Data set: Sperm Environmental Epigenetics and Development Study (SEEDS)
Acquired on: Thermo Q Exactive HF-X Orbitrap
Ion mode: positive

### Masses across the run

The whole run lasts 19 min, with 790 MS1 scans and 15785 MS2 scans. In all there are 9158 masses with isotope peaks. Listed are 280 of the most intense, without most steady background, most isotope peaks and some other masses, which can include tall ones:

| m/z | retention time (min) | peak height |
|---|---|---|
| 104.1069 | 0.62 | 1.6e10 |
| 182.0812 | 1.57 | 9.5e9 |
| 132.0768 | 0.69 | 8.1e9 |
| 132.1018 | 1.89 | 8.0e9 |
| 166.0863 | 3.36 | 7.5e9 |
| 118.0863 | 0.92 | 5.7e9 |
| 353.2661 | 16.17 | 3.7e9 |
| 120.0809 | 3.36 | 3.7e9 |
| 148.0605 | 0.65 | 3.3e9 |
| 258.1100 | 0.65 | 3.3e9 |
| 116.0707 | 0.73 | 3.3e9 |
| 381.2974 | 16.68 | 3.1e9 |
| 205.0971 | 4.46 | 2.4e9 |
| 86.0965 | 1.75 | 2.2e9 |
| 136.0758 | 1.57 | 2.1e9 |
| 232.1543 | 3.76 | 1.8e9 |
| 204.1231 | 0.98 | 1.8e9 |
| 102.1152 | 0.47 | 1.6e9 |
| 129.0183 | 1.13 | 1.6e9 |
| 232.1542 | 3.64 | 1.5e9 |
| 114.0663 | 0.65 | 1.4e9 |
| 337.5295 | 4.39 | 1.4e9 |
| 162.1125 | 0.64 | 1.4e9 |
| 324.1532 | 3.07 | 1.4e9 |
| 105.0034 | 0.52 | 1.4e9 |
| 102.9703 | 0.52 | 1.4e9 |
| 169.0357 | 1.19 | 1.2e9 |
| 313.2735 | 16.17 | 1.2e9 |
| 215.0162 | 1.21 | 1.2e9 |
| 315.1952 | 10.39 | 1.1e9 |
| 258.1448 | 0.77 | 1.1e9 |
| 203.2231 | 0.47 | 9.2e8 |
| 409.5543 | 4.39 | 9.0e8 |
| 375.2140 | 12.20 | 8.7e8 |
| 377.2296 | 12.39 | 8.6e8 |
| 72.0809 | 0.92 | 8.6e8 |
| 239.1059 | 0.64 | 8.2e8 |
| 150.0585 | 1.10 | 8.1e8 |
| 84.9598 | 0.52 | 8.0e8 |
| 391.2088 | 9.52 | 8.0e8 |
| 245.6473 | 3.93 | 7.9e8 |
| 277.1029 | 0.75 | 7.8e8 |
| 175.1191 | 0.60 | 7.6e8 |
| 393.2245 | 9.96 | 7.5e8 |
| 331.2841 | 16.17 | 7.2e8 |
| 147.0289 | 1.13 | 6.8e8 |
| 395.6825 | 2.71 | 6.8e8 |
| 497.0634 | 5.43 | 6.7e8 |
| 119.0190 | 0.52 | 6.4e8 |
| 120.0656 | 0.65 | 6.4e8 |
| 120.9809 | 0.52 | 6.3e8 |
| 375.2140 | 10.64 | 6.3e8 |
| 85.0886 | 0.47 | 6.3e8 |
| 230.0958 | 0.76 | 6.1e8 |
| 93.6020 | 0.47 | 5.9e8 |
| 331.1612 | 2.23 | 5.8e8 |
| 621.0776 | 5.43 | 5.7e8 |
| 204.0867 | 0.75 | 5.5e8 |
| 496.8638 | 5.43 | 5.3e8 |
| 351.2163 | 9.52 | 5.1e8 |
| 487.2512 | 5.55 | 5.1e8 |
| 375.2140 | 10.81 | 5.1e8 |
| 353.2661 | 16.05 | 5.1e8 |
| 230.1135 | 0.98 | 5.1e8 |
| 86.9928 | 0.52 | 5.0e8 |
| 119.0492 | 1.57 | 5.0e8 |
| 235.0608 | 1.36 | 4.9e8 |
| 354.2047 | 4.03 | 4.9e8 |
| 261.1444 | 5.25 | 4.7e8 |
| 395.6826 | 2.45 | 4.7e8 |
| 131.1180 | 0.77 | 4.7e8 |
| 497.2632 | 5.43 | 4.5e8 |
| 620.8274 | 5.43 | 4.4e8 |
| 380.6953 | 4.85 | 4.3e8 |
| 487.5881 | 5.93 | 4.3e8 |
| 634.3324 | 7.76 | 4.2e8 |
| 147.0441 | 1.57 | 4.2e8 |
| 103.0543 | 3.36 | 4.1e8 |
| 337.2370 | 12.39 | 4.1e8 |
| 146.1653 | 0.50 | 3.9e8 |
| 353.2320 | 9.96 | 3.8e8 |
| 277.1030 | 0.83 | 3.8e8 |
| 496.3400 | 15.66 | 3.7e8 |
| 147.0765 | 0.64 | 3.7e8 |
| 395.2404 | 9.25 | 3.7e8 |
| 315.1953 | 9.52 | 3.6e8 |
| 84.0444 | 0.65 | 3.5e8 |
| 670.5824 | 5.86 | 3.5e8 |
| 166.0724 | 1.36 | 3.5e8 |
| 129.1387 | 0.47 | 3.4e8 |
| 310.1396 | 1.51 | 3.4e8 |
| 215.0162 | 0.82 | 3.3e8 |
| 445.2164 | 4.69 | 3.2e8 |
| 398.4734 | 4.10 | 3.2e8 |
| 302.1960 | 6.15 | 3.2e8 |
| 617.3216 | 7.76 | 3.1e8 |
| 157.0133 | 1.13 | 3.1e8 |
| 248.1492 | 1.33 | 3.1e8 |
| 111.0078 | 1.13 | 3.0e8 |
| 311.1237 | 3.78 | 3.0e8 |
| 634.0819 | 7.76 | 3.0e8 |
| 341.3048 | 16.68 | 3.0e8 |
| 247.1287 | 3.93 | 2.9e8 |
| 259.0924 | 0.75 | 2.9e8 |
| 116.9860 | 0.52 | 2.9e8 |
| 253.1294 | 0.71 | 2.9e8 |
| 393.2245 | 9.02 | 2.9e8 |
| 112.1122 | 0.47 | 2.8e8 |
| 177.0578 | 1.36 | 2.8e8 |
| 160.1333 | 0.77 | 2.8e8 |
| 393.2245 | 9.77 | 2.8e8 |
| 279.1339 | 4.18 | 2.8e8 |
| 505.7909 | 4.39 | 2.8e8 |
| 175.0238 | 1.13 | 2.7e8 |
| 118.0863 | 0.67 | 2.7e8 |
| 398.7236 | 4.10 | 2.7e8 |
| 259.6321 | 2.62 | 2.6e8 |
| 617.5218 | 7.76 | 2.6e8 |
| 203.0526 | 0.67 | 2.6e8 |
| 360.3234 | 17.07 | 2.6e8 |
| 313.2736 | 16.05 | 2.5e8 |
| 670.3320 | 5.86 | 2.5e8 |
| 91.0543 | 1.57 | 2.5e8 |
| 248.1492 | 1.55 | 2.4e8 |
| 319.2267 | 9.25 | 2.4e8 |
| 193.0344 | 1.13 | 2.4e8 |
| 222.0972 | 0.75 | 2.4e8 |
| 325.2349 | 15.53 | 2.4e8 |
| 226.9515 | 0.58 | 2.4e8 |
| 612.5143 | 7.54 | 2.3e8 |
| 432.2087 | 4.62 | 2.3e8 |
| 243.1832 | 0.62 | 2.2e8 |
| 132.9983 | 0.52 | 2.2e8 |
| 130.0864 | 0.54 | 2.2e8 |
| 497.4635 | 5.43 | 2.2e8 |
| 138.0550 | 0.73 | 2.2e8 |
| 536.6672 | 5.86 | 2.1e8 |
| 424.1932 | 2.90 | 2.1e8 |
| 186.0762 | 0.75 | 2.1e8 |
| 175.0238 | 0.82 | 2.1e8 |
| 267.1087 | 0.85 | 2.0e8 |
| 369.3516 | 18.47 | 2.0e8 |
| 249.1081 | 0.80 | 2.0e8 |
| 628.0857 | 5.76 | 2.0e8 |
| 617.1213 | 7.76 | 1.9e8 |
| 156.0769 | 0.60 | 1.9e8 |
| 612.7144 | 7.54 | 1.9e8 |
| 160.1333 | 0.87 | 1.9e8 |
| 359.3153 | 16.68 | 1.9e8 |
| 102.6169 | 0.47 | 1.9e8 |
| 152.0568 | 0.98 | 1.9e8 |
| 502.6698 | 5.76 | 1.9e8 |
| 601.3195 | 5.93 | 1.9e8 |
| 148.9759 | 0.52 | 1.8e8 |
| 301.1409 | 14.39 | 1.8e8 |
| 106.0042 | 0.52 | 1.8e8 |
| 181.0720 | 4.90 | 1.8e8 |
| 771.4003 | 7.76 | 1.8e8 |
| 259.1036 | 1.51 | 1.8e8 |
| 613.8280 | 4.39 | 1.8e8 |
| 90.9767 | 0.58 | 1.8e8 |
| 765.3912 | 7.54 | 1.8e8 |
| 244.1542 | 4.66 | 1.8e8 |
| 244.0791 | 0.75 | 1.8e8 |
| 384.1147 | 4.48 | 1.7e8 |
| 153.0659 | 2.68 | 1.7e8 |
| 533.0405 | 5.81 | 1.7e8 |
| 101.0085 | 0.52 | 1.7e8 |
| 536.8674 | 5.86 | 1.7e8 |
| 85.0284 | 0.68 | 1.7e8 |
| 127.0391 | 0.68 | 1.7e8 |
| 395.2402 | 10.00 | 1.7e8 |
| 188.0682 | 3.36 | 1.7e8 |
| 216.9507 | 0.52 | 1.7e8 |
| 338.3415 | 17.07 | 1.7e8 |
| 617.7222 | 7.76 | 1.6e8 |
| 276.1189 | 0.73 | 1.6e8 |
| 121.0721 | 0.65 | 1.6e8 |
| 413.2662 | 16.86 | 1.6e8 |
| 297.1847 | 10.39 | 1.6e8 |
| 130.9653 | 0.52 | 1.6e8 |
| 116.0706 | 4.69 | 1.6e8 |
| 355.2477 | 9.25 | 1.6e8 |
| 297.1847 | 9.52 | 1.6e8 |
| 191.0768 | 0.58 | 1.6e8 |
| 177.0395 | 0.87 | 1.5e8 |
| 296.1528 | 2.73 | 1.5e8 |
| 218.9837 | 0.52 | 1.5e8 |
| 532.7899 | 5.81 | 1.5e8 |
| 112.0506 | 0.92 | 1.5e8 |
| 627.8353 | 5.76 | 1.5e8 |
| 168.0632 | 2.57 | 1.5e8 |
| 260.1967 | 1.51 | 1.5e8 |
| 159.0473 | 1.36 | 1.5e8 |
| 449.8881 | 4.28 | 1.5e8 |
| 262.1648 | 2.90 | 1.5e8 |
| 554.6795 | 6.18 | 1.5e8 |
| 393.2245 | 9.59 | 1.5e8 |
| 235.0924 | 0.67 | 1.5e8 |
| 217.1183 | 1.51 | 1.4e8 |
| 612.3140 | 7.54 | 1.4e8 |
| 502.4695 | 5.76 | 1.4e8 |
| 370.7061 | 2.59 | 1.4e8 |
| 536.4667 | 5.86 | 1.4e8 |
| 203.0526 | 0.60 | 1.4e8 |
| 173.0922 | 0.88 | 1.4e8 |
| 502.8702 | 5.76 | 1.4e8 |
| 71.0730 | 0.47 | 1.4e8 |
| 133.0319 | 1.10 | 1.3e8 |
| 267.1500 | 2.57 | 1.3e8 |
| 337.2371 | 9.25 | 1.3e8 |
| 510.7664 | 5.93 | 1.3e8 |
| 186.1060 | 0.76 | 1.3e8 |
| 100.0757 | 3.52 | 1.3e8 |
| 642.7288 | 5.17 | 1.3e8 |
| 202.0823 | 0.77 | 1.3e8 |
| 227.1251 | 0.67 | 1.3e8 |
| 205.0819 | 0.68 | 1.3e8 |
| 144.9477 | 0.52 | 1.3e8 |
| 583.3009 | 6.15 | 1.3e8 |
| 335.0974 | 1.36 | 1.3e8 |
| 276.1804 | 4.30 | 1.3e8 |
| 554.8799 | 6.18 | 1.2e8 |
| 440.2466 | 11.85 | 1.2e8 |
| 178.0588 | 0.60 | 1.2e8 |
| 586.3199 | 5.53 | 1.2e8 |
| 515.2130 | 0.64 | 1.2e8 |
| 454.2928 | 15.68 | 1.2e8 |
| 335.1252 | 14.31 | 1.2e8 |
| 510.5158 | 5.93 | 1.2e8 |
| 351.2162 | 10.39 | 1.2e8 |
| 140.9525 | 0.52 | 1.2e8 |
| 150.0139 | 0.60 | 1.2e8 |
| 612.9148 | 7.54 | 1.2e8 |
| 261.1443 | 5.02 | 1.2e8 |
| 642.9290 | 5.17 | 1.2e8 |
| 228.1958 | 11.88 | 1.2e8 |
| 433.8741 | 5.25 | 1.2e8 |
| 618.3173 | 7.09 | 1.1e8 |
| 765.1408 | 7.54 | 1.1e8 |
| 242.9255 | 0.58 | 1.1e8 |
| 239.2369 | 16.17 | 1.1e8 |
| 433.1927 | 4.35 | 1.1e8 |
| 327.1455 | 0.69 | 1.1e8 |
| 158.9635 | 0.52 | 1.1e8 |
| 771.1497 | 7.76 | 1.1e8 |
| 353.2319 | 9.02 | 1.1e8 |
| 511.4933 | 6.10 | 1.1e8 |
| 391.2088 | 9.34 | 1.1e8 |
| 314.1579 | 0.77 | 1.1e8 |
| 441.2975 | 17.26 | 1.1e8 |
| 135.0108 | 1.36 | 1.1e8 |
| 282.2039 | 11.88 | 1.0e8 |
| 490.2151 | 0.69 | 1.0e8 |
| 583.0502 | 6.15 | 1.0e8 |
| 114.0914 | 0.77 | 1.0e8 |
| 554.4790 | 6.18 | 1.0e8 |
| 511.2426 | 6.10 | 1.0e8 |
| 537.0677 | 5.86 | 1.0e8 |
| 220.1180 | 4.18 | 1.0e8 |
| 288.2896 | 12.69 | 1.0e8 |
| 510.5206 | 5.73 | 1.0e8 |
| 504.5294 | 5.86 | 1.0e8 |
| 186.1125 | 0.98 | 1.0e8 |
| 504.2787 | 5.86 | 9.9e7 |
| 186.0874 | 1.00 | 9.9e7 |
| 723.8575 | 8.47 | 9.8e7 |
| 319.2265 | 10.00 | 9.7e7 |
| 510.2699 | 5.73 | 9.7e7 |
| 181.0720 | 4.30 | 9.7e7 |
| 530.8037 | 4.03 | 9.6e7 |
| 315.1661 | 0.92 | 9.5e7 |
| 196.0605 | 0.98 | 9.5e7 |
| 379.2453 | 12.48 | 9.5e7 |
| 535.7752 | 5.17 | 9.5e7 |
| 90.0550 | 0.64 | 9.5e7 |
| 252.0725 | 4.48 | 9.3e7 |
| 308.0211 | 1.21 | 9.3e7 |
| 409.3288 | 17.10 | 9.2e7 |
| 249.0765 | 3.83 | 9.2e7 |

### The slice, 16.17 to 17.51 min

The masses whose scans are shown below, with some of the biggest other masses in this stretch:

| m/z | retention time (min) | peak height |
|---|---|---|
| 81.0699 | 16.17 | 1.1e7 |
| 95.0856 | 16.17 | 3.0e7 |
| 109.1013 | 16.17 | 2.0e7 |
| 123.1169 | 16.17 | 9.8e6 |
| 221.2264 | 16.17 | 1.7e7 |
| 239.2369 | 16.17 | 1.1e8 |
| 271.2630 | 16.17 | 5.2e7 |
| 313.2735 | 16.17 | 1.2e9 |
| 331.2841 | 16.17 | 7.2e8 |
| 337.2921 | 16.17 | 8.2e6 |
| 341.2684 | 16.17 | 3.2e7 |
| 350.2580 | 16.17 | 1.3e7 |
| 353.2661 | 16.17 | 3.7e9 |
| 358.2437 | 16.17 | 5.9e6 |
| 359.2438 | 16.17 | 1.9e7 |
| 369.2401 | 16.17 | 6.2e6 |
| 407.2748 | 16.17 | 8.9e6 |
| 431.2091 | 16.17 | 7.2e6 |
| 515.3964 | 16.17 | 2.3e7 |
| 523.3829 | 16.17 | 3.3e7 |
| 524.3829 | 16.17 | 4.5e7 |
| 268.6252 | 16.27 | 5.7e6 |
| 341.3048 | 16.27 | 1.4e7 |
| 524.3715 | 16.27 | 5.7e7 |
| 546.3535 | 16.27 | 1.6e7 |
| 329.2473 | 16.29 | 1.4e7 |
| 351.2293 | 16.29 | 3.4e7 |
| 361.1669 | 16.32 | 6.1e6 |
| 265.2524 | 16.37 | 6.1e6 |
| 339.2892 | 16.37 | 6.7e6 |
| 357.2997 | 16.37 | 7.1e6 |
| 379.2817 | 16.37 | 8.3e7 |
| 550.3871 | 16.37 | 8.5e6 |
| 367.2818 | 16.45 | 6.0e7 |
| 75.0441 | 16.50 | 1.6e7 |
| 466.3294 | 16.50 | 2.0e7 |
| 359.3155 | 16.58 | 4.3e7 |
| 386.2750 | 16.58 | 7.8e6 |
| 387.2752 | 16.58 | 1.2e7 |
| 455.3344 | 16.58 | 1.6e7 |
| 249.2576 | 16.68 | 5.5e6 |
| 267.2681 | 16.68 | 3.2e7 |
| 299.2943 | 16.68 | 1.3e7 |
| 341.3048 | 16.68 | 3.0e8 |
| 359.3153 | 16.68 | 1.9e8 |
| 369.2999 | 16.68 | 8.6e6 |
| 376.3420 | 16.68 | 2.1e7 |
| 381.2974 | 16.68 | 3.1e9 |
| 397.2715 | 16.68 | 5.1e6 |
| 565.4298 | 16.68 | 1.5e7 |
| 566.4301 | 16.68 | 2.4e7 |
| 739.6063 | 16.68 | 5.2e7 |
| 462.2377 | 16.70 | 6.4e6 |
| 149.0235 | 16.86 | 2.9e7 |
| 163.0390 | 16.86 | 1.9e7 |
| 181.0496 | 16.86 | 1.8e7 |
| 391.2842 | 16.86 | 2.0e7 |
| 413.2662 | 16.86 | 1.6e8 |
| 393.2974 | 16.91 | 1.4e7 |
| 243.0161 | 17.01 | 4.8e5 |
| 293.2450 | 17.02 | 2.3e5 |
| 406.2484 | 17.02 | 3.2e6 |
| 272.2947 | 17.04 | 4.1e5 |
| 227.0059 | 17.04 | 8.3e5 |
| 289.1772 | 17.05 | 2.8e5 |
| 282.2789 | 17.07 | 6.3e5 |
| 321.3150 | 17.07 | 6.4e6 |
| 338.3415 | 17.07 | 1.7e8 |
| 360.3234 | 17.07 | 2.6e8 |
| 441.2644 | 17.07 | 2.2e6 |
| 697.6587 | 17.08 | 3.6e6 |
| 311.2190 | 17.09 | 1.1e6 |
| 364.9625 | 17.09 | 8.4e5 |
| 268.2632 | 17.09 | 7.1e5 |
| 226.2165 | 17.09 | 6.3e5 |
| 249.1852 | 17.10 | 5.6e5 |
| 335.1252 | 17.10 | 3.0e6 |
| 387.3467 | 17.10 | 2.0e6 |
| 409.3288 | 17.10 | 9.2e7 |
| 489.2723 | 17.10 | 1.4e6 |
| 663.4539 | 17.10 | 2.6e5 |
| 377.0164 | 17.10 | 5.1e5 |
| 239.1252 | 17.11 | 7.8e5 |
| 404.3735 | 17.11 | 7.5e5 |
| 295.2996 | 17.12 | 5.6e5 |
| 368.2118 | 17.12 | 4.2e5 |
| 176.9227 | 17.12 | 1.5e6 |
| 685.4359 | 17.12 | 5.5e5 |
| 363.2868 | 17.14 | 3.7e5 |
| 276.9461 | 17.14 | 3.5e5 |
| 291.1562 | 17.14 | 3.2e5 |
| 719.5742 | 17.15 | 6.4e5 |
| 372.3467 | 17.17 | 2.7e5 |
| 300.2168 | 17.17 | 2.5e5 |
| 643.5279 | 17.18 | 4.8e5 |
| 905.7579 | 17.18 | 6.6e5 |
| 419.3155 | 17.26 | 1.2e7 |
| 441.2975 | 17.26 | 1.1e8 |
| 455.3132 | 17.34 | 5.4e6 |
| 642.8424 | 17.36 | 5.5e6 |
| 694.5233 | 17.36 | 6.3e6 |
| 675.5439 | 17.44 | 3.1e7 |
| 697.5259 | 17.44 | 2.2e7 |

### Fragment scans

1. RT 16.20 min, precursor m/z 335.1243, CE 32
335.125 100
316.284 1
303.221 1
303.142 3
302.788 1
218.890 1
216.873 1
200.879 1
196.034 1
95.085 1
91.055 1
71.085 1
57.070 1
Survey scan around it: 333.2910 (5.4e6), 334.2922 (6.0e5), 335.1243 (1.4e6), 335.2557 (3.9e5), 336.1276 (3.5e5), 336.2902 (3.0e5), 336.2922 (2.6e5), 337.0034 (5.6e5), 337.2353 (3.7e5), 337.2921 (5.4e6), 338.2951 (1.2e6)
Ion formula probably C19H20NaO4+. Another ion of the same compound would help confirm this.

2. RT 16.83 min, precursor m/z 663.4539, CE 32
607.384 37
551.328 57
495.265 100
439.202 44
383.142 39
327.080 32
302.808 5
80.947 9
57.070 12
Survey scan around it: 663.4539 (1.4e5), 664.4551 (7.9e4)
C42H63O4P, [M+H]+: Tris(2,4-di-tert-butylphenyl)phosphate or an isomer (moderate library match). CC(C)(C)c1ccc(OP(=O)(Oc2ccc(C(C)(C)C)cc2C(C)(C)C)Oc2ccc(C(C)(C)C)cc2C(C)(C)C)c(C(C)(C)C)c1.
Peaks: 383.142: C22H24O4P+ | 439.202: C26H32O4P+ | 495.265: C30H40O4P+ | 551.328: C34H48O4P+

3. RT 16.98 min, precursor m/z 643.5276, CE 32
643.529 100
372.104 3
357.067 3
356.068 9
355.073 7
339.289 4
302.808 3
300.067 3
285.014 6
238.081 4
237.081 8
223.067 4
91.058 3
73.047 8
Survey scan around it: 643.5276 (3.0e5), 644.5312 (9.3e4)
Likely siloxane background ion. (p = 0.95)

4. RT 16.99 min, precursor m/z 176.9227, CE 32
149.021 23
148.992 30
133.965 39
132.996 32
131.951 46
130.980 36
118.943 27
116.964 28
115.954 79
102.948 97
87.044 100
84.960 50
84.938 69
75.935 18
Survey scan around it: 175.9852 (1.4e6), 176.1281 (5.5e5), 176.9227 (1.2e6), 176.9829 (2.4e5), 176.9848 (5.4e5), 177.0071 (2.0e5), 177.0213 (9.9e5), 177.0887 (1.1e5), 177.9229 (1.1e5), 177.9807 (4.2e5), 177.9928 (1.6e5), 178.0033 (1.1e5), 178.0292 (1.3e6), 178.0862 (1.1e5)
Likely inorganic or metal-containing ion. (p = 0.80) The spectrum may be mixed.

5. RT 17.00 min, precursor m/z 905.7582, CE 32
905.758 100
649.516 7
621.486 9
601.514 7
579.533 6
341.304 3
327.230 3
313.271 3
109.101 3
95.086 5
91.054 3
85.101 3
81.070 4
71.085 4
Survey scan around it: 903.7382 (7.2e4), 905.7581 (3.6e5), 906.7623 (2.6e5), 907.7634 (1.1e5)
Ion formula probably C57H102NaO6+.
Peaks: 71.085: C5H11+ | 81.070: C6H9+ | 85.101: C6H13+ | 91.054: C7H7+ | 95.086: C7H11+ | 109.101: C8H13+ | 327.230: C20H32NaO2+ | 341.304: C21H41O3+ | 621.486: C39H66NaO4+ | 649.516: C41H70NaO4+ | 905.758: C57H102NaO6+ (precursor)

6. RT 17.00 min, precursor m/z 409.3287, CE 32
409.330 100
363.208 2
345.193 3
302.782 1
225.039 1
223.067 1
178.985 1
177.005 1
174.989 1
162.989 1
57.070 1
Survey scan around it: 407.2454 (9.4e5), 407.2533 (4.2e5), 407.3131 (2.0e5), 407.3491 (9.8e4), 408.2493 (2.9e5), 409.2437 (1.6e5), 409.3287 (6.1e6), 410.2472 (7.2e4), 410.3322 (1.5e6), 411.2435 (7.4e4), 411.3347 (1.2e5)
Ion formula probably C23H46NaO4+. Another ion of the same compound would help confirm this.

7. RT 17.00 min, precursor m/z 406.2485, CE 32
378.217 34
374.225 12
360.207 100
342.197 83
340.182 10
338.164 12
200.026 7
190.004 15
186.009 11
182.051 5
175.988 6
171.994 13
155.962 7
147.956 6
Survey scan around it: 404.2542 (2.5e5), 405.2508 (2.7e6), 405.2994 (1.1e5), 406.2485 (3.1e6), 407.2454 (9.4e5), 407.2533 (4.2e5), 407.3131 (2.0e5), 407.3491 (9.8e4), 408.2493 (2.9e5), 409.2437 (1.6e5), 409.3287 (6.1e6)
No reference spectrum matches. No confident formula. Losses from the precursor: C2H4 to 378.217, C2H6O to 360.207.

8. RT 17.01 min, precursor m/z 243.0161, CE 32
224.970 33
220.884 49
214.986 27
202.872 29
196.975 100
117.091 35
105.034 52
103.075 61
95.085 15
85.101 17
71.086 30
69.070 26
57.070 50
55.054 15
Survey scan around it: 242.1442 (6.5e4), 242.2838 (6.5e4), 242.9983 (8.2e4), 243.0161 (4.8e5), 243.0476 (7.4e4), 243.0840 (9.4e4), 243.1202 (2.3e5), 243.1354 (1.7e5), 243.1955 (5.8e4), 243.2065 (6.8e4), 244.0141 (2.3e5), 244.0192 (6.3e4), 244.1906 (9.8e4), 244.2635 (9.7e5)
Likely inorganic or metal-containing ion. This scan alone may not settle the call. (p = 0.78) The spectrum may be mixed.

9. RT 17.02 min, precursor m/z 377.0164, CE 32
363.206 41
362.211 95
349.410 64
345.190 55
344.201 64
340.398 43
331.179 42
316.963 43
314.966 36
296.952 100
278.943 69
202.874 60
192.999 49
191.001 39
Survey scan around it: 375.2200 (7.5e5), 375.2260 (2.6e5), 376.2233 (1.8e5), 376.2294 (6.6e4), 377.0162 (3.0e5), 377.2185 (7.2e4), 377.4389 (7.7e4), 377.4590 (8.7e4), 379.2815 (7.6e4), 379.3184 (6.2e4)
Likely inorganic or metal-containing ion. This scan alone may not settle the call. (p = 0.78)

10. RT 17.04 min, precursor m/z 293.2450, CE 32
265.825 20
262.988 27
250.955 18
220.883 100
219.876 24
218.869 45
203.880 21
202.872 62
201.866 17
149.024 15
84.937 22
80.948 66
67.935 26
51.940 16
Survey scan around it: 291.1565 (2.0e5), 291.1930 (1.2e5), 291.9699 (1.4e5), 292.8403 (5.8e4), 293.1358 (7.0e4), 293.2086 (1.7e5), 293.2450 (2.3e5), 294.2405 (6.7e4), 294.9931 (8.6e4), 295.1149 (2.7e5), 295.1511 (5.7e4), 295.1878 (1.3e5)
Likely inorganic or metal-containing ion. (p = 0.80) The spectrum may be mixed.

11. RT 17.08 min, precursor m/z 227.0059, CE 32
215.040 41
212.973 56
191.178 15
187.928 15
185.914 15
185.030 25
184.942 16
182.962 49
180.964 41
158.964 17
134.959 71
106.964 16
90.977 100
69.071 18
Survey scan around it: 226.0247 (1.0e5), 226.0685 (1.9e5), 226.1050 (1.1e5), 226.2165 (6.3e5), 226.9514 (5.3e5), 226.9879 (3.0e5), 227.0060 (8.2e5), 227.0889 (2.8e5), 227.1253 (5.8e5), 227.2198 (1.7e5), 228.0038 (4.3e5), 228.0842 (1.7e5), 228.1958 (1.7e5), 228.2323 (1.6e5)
Likely inorganic or metal-containing ion. This scan alone may not settle the call. (p = 0.78) The spectrum may be mixed.

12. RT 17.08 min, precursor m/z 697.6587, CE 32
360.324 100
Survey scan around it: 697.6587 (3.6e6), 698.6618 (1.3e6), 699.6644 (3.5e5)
Ion formula C44H86N2NaO2+; adduct and structure open. Another ion of the same compound would help confirm this. (p = 0.97).
Peaks: 360.324: C22H43NNaO+

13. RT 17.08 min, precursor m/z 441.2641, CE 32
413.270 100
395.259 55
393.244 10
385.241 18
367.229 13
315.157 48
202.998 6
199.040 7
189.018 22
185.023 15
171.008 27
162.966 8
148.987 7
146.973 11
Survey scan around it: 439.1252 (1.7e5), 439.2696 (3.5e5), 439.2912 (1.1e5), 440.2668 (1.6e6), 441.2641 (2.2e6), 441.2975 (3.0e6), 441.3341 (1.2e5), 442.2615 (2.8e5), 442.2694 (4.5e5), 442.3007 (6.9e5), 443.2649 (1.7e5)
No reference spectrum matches. No confident formula. Losses from the precursor: CO to 413.270, CH2O2 to 395.259. The spectrum may be mixed.

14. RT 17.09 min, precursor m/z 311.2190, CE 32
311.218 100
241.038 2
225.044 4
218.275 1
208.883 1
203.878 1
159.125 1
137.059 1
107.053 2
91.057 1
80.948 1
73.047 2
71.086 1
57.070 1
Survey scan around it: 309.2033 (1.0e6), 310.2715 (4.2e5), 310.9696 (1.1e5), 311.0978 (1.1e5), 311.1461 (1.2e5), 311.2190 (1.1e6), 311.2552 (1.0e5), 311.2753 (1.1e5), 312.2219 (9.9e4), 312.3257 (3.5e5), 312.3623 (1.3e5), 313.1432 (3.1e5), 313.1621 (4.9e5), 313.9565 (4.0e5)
Likely magnesium adduct ion: MgC18H32ONa+. (p = 0.97)

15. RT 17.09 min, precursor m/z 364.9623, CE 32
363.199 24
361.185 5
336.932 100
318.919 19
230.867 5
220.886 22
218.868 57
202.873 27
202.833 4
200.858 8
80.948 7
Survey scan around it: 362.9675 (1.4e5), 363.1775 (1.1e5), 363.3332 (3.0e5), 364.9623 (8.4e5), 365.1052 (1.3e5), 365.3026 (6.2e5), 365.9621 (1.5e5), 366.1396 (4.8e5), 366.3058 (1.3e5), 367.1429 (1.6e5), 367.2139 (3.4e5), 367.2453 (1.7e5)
Likely inorganic or metal-containing ion. (p = 0.80)

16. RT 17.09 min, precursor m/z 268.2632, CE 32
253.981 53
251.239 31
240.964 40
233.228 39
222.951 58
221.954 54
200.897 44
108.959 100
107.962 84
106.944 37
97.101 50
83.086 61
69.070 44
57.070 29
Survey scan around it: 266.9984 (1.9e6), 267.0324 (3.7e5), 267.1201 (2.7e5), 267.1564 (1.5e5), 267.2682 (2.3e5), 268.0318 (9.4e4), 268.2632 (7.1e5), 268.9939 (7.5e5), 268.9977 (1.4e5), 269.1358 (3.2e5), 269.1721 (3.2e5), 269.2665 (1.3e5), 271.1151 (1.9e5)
Ion formula C17H34NO+; adduct and structure open. This scan alone may not settle the call. The spectrum may be mixed.

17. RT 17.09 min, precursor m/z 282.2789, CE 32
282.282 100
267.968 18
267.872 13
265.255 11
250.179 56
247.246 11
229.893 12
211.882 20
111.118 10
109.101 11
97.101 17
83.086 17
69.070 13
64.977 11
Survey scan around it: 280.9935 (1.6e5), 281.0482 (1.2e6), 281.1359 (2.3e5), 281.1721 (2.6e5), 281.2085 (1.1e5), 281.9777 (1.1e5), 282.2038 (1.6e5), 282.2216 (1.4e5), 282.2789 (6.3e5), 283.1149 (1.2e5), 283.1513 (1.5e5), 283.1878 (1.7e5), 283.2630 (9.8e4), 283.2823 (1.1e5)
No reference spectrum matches. No confident formula. Small ions: 109.101 C8H13+, 97.101 C7H13+, 83.086 C6H11+, 69.070 C5H9+.

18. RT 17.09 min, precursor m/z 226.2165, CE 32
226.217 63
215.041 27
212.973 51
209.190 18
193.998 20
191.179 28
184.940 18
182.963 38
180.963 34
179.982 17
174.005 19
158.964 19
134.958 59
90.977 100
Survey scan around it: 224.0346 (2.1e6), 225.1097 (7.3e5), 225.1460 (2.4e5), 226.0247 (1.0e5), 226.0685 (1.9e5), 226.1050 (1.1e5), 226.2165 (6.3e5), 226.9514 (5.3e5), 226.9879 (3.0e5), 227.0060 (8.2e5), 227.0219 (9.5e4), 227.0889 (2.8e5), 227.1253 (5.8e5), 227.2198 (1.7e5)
Ion formula C14H28NO+; adduct and structure open. This scan alone may not settle the call. Some main peaks are unassigned, so the spectrum may be mixed. The spectrum may be mixed.

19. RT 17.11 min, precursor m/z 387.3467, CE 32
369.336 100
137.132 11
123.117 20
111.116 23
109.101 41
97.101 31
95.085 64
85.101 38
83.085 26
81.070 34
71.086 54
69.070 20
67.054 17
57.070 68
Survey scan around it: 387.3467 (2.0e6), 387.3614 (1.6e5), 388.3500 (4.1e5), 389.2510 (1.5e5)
Tentatively the lipid MG 20:0 (C23H46O4, [M+H]+). (p = 0.66).
Peaks: 57.070: C4H9+ | 67.054: C5H7+ | 69.070: C5H9+ | 71.086: C5H11+ | 81.070: C6H9+ | 83.085: C6H11+ | 85.101: C6H13+ | 95.085: C7H11+ | 97.101: C7H13+ | 109.101: C8H13+ | 111.116: C8H15+ | 123.117: C9H15+ | 137.132: C10H17+ | 369.336: C23H45O3+ (H2O lost)

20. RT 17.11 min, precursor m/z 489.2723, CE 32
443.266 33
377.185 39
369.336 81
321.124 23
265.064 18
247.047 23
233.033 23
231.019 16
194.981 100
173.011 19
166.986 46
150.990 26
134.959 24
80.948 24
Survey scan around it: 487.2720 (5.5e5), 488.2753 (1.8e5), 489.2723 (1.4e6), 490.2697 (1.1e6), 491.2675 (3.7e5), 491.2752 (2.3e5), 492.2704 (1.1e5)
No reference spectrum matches. No confident formula. Losses from the precursor: CH2O2 to 443.266.

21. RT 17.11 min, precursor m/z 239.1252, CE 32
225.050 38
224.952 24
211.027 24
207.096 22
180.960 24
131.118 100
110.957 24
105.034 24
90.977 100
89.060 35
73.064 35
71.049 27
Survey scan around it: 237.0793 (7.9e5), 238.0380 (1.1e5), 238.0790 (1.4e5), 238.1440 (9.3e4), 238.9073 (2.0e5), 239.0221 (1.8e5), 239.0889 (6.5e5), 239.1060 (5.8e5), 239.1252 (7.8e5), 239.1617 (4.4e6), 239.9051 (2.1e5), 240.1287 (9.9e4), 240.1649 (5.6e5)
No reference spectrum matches. No confident formula. Small ions: 131.118 C6H15N2O+, 89.060 C4H9O2+, 73.064 C4H9O+, 71.049 C4H7O+. The spectrum may be mixed.

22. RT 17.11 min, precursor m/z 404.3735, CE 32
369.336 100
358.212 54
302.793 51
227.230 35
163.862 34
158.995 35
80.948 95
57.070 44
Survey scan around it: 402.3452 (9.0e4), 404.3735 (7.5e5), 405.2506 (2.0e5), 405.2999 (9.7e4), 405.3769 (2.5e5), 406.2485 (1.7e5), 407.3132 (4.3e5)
Tentatively the lipid MG 20:0 (C23H46O4, [M+NH4]+). Some main peaks are unassigned, so the spectrum may be mixed.

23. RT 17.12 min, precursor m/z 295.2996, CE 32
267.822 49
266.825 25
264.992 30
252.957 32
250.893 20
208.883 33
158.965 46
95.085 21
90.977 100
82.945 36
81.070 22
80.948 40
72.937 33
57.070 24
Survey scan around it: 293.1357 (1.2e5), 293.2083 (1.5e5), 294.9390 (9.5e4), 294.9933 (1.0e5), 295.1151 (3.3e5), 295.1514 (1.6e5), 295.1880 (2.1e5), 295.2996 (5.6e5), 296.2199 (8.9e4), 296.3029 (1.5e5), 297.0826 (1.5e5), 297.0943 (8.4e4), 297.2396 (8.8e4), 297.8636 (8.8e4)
Ion formula probably C20H39O+. This scan alone may not settle the call. Some main peaks are unassigned, so the spectrum may be mixed. The spectrum may be mixed.

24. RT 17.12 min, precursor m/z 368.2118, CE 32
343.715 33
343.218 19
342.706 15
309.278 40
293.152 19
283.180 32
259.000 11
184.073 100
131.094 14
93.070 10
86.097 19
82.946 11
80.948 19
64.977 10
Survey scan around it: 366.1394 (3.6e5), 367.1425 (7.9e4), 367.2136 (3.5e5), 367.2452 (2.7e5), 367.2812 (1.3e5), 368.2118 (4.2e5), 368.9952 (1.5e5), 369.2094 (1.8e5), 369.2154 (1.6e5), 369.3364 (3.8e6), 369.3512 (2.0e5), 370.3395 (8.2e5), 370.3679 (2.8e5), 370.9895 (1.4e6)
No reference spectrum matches. No confident formula. Small ions: 93.070 C7H9+, 86.097 C5H12N+.

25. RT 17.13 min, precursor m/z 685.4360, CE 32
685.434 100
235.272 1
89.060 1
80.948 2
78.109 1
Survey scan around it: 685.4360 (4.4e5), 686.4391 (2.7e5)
This mass peaks at the same time as that of scan 2, and the two masses fit one molecule, C42H63O4P, as [M+H]+ there and [M+Na]+ here. So this ion is probably C42H63NaO4P+.

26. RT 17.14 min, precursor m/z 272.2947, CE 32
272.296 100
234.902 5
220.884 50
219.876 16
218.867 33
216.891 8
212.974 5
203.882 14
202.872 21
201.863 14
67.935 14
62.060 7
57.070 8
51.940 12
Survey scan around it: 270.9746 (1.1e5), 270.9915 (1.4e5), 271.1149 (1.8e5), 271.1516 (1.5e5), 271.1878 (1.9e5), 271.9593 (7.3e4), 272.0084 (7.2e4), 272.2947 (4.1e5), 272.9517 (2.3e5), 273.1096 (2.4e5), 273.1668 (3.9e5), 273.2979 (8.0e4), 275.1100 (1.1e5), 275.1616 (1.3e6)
Likely inorganic or metal-containing ion. (p = 0.80)

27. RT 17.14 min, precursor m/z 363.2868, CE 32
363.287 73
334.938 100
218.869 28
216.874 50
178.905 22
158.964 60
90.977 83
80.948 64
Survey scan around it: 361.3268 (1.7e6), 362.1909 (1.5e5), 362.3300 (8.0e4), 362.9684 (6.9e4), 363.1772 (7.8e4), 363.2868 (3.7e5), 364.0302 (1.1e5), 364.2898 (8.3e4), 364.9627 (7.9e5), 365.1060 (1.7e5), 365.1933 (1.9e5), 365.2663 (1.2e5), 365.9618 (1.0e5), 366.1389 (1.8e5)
Ion formula probably C21H40NaO3+. Another ion of the same compound would help confirm this.

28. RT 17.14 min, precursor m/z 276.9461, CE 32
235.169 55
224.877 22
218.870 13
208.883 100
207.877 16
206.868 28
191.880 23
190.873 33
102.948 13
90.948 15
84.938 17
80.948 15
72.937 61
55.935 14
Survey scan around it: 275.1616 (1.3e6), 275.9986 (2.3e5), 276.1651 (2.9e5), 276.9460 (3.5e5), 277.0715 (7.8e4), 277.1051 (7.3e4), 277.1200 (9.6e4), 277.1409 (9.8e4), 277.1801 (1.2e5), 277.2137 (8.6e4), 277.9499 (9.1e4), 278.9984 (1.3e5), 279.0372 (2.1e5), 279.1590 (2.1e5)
Likely inorganic or metal-containing ion. (p = 0.80) The spectrum may be mixed.

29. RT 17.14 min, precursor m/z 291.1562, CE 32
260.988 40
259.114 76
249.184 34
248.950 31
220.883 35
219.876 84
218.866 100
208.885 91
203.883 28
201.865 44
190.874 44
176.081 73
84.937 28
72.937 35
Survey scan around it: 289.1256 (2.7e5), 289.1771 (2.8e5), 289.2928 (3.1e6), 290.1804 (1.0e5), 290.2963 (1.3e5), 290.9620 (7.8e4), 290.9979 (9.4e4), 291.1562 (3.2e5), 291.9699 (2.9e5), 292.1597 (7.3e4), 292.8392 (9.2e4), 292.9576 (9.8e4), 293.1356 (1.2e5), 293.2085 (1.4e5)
Likely inorganic or metal-containing ion. (p = 0.80)

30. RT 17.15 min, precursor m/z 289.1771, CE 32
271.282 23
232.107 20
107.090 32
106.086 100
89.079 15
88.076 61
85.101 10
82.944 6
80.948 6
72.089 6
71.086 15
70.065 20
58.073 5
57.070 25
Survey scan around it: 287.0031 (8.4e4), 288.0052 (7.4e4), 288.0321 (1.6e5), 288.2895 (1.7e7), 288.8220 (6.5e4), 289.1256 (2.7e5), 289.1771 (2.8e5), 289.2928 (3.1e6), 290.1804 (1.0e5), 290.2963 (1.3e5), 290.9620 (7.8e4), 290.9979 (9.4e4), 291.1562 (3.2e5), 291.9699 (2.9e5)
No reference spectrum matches. No confident formula. Small ions: 106.086 C4H12NO2+, 88.076 C4H10NO+, 85.101 C6H13+, 71.086 C5H11+, 70.065 C4H8N+, 57.070 C4H9+. The spectrum may be mixed.

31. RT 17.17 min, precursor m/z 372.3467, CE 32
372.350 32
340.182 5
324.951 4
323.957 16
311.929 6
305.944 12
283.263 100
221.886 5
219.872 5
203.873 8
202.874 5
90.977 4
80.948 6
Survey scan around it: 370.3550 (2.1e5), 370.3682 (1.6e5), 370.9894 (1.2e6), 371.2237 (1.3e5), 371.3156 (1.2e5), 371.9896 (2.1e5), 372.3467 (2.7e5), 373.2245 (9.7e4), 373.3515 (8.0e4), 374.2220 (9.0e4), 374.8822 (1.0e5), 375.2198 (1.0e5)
[M]+ of C22H46NO3; probably 2-hexadecanoyloxyethyl-(2-hydroxyethyl)-dimethylazanium, CCCCCCCCCCCCCCCC(=O)OCC[N+](C)(C)CCO or a near isomer. (p = 0.72).
Peaks: 283.263: C18H35O2+ (C4H11NO lost) | 372.350: C22H46NO3+ (precursor)

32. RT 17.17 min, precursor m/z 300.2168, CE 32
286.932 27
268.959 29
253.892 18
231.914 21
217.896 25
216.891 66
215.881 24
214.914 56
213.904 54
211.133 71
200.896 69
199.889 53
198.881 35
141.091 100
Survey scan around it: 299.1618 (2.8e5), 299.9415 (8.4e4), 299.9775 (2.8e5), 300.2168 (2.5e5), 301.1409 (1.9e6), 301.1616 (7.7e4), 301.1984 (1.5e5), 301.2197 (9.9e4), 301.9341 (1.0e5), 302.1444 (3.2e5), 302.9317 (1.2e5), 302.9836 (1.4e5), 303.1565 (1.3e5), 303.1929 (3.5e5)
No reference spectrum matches. No confident formula. Small ions: 141.091 C8H13O2+. The spectrum may be mixed.

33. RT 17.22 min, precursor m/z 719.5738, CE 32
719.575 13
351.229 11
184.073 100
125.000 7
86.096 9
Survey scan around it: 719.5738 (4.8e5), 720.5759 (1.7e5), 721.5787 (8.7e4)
C39H80N2O7P+; most likely C39H79N2O7P as [M+H]+. No structure assigned. (p = 0.86).
Peaks: 86.096: C5H12N+ | 125.000: C2H6O4P+ | 184.073: C5H15NO4P+ | 719.575: C39H80N2O7P+ (precursor)

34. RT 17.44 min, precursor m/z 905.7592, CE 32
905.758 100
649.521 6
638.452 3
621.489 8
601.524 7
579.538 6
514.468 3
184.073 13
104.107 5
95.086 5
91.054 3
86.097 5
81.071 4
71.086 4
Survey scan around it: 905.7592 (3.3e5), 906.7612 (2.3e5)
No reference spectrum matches. No confident formula. Small ions: 104.107 C5H14NO+, 95.086 C7H11+, 86.097 C5H12N+, 71.086 C5H11+.

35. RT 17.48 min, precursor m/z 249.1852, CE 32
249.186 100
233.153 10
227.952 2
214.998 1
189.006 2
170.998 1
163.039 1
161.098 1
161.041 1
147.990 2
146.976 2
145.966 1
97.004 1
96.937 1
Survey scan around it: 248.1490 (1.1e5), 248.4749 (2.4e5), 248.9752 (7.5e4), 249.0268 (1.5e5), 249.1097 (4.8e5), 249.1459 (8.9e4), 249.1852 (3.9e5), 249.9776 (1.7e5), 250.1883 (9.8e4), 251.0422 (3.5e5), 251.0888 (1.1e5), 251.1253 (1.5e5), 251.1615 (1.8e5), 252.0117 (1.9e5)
Ion formula C16H25O2+; adduct and structure open. This scan alone may not settle the call. The spectrum may be mixed.

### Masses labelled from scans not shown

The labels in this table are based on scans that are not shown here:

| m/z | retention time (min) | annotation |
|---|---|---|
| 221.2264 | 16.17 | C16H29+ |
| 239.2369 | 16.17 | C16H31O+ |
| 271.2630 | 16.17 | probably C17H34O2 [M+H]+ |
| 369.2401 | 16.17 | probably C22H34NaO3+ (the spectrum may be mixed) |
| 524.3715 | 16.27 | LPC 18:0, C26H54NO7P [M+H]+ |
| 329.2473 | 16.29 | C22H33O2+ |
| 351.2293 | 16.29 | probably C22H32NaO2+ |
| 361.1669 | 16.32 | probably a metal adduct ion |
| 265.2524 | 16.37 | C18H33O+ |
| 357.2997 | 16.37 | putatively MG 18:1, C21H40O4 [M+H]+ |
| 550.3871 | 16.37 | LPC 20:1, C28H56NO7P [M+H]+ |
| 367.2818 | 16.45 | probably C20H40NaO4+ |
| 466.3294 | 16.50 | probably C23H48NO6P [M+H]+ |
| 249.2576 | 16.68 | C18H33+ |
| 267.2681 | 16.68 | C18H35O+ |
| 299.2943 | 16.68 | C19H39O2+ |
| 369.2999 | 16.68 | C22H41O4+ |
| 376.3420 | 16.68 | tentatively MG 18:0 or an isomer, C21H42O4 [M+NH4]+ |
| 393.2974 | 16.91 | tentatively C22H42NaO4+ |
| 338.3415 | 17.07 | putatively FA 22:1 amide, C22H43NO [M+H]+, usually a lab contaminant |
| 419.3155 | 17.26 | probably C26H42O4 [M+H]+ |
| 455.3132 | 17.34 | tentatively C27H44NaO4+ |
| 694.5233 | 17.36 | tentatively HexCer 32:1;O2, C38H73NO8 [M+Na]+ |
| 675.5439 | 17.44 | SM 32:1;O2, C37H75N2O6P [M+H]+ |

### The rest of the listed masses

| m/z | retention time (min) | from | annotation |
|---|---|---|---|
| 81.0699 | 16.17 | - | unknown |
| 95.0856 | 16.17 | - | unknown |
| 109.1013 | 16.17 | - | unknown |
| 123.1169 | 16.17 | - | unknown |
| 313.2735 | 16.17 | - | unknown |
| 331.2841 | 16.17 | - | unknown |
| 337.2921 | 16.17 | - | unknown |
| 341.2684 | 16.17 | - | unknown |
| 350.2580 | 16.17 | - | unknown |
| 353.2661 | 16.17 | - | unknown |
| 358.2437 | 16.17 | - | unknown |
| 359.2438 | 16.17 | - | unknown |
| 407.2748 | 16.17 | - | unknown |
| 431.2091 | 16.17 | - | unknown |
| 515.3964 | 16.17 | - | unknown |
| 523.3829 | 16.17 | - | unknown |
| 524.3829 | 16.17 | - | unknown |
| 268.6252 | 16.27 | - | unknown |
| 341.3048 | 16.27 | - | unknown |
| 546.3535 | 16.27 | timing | probably [M+Na]+ of the molecule that gives 524.3715 (LPC 18:0) |
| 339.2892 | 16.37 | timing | probably [M+H-H2O]+ of the molecule that gives 357.2997 (putatively MG 18:1) |
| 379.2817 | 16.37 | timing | probably [M+Na]+ of the molecule that gives 357.2997 (putatively MG 18:1) |
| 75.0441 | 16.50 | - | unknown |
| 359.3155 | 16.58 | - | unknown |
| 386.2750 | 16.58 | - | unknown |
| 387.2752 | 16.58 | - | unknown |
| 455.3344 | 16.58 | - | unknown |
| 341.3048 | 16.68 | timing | probably [M+H-H2O]+ of the molecule that gives 376.3420 (tentatively MG 18:0 or an isomer) |
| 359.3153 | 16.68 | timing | probably [M+H]+ of the molecule that gives 376.3420 (tentatively MG 18:0 or an isomer) |
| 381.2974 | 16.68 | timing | probably [M+Na]+ of the molecule that gives 376.3420 (tentatively MG 18:0 or an isomer) |
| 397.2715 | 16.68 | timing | probably [M+K]+ of the molecule that gives 376.3420 (tentatively MG 18:0 or an isomer) |
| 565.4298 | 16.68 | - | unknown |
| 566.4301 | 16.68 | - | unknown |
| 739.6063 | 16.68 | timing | probably [2M+Na]+ of the molecule that gives 376.3420 (tentatively MG 18:0 or an isomer) |
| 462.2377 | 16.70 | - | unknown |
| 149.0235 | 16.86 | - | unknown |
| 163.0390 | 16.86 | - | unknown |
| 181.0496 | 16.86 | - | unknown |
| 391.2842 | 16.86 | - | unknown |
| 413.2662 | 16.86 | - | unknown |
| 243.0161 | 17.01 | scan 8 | probably an inorganic or metal-containing ion |
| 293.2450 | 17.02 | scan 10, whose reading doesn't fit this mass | unknown |
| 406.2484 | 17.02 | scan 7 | unknown |
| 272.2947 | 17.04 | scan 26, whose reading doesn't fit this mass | unknown |
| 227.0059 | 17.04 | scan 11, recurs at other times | probably an inorganic or metal-containing ion (perhaps background, or a peak's tail) |
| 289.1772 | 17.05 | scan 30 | unknown |
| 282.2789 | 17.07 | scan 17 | unknown |
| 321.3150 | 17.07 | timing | probably [M+H-NH3]+ of the molecule that gives 338.3415 (putatively FA 22:1 amide), usually a lab contaminant |
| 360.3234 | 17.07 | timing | probably [M+Na]+ of the molecule that gives 338.3415 (putatively FA 22:1 amide), usually a lab contaminant |
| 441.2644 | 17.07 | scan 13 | unknown |
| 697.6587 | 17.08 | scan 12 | probably C44H86N2NaO2+ |
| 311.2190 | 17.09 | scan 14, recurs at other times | probably a magnesium adduct ion (perhaps background, or a peak's tail) |
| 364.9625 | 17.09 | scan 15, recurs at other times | probably an inorganic or metal-containing ion (perhaps background, or a peak's tail) |
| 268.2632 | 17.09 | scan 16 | probably C17H34NO+ (the spectrum may be mixed) |
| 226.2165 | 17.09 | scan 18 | probably C14H28NO+ (the spectrum may be mixed) |
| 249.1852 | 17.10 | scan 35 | probably C16H25O2+ (the spectrum may be mixed) |
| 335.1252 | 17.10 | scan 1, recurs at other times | tentatively C19H20NaO4+ (perhaps background, or a peak's tail) |
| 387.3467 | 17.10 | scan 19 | tentatively MG 20:0, C23H46O4 [M+H]+ |
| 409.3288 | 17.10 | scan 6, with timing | probably [M+Na]+ of the molecule that gives 387.3467 (tentatively MG 20:0) |
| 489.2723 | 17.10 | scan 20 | unknown |
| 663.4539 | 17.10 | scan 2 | tentatively Tris(2,4-di-tert-butylphenyl)phosphate or an isomer, C42H63O4P [M+H]+, usually a lab contaminant |
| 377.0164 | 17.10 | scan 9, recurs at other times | probably an inorganic or metal-containing ion (perhaps background, or a peak's tail) |
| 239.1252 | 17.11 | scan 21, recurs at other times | unknown (perhaps background, or a peak's tail) |
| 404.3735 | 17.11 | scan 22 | tentatively MG 20:0, C23H46O4 [M+NH4]+ (the spectrum may be mixed) |
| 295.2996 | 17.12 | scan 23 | tentatively C20H39O+ (the spectrum may be mixed) |
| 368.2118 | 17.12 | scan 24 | unknown |
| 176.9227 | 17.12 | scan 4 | probably an inorganic or metal-containing ion |
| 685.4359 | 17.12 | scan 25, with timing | probably [M+Na]+ of the molecule that gives 663.4539 (tentatively Tris(2,4-di-tert-butylphenyl)phosphate or an isomer), usually a lab contaminant |
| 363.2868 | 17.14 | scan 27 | tentatively C21H40NaO3+ |
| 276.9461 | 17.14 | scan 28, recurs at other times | probably an inorganic or metal-containing ion (perhaps background, or a peak's tail) |
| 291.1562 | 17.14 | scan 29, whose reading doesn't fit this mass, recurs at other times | unknown (perhaps background, or a peak's tail) |
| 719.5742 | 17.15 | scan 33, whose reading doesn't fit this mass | unknown |
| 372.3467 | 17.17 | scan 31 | likely 2-hexadecanoyloxyethyl-(2-hydroxyethyl)-dimethylazanium or an isomer, C22H46NO3 [M]+ |
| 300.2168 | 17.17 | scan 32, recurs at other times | unknown (perhaps background, or a peak's tail) |
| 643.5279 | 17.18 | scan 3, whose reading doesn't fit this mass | unknown |
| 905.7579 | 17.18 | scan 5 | tentatively C57H102NaO6+ |
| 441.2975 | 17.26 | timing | probably [M+Na]+ of the molecule that gives 419.3155 (C26H42O4) |
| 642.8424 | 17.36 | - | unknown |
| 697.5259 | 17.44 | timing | probably [M+Na]+ of the molecule that gives 675.5439 (SM 32:1;O2) |

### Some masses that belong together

- At 16.27 min, 2 masses probably come from one molecule, LPC 18:0 (C26H54NO7P): 524.3715 [M+H]+ and 546.3535 [M+Na]+.
- At 16.37 min, 3 masses probably come from one molecule, putatively MG 18:1 (C21H40O4): 357.2997 [M+H]+, 379.2817 [M+Na]+ and 339.2892 [M+H-H2O]+.
- At 16.68 min, 6 masses probably come from one molecule, tentatively MG 18:0 or an isomer (C21H42O4): 376.3420 [M+NH4]+, 359.3153 [M+H]+, 381.2974 [M+Na]+, 397.2715 [M+K]+, 341.3048 [M+H-H2O]+ and 739.6063 [2M+Na]+.
- At 17.07 min, 3 masses probably come from one molecule, putatively FA 22:1 amide (C22H43NO), usually a lab contaminant: 338.3415 [M+H]+, 360.3234 [M+Na]+ and 321.3150 [M+H-NH3]+.
- At 17.10 min, 2 masses probably come from one molecule, tentatively MG 20:0 (C23H46O4): 387.3467 [M+H]+ and 409.3288 [M+Na]+.
- At 17.10 min, 2 masses probably come from one molecule, tentatively Tris(2,4-di-tert-butylphenyl)phosphate or an isomer (C42H63O4P), usually a lab contaminant: 663.4539 [M+H]+ and 685.4359 [M+Na]+.
- At 17.26 min, 2 masses probably come from one molecule, C26H42O4: 419.3155 [M+H]+ and 441.2975 [M+Na]+.
- At 17.44 min, 2 masses probably come from one molecule, SM 32:1;O2 (C37H75N2O6P): 675.5439 [M+H]+ and 697.5259 [M+Na]+.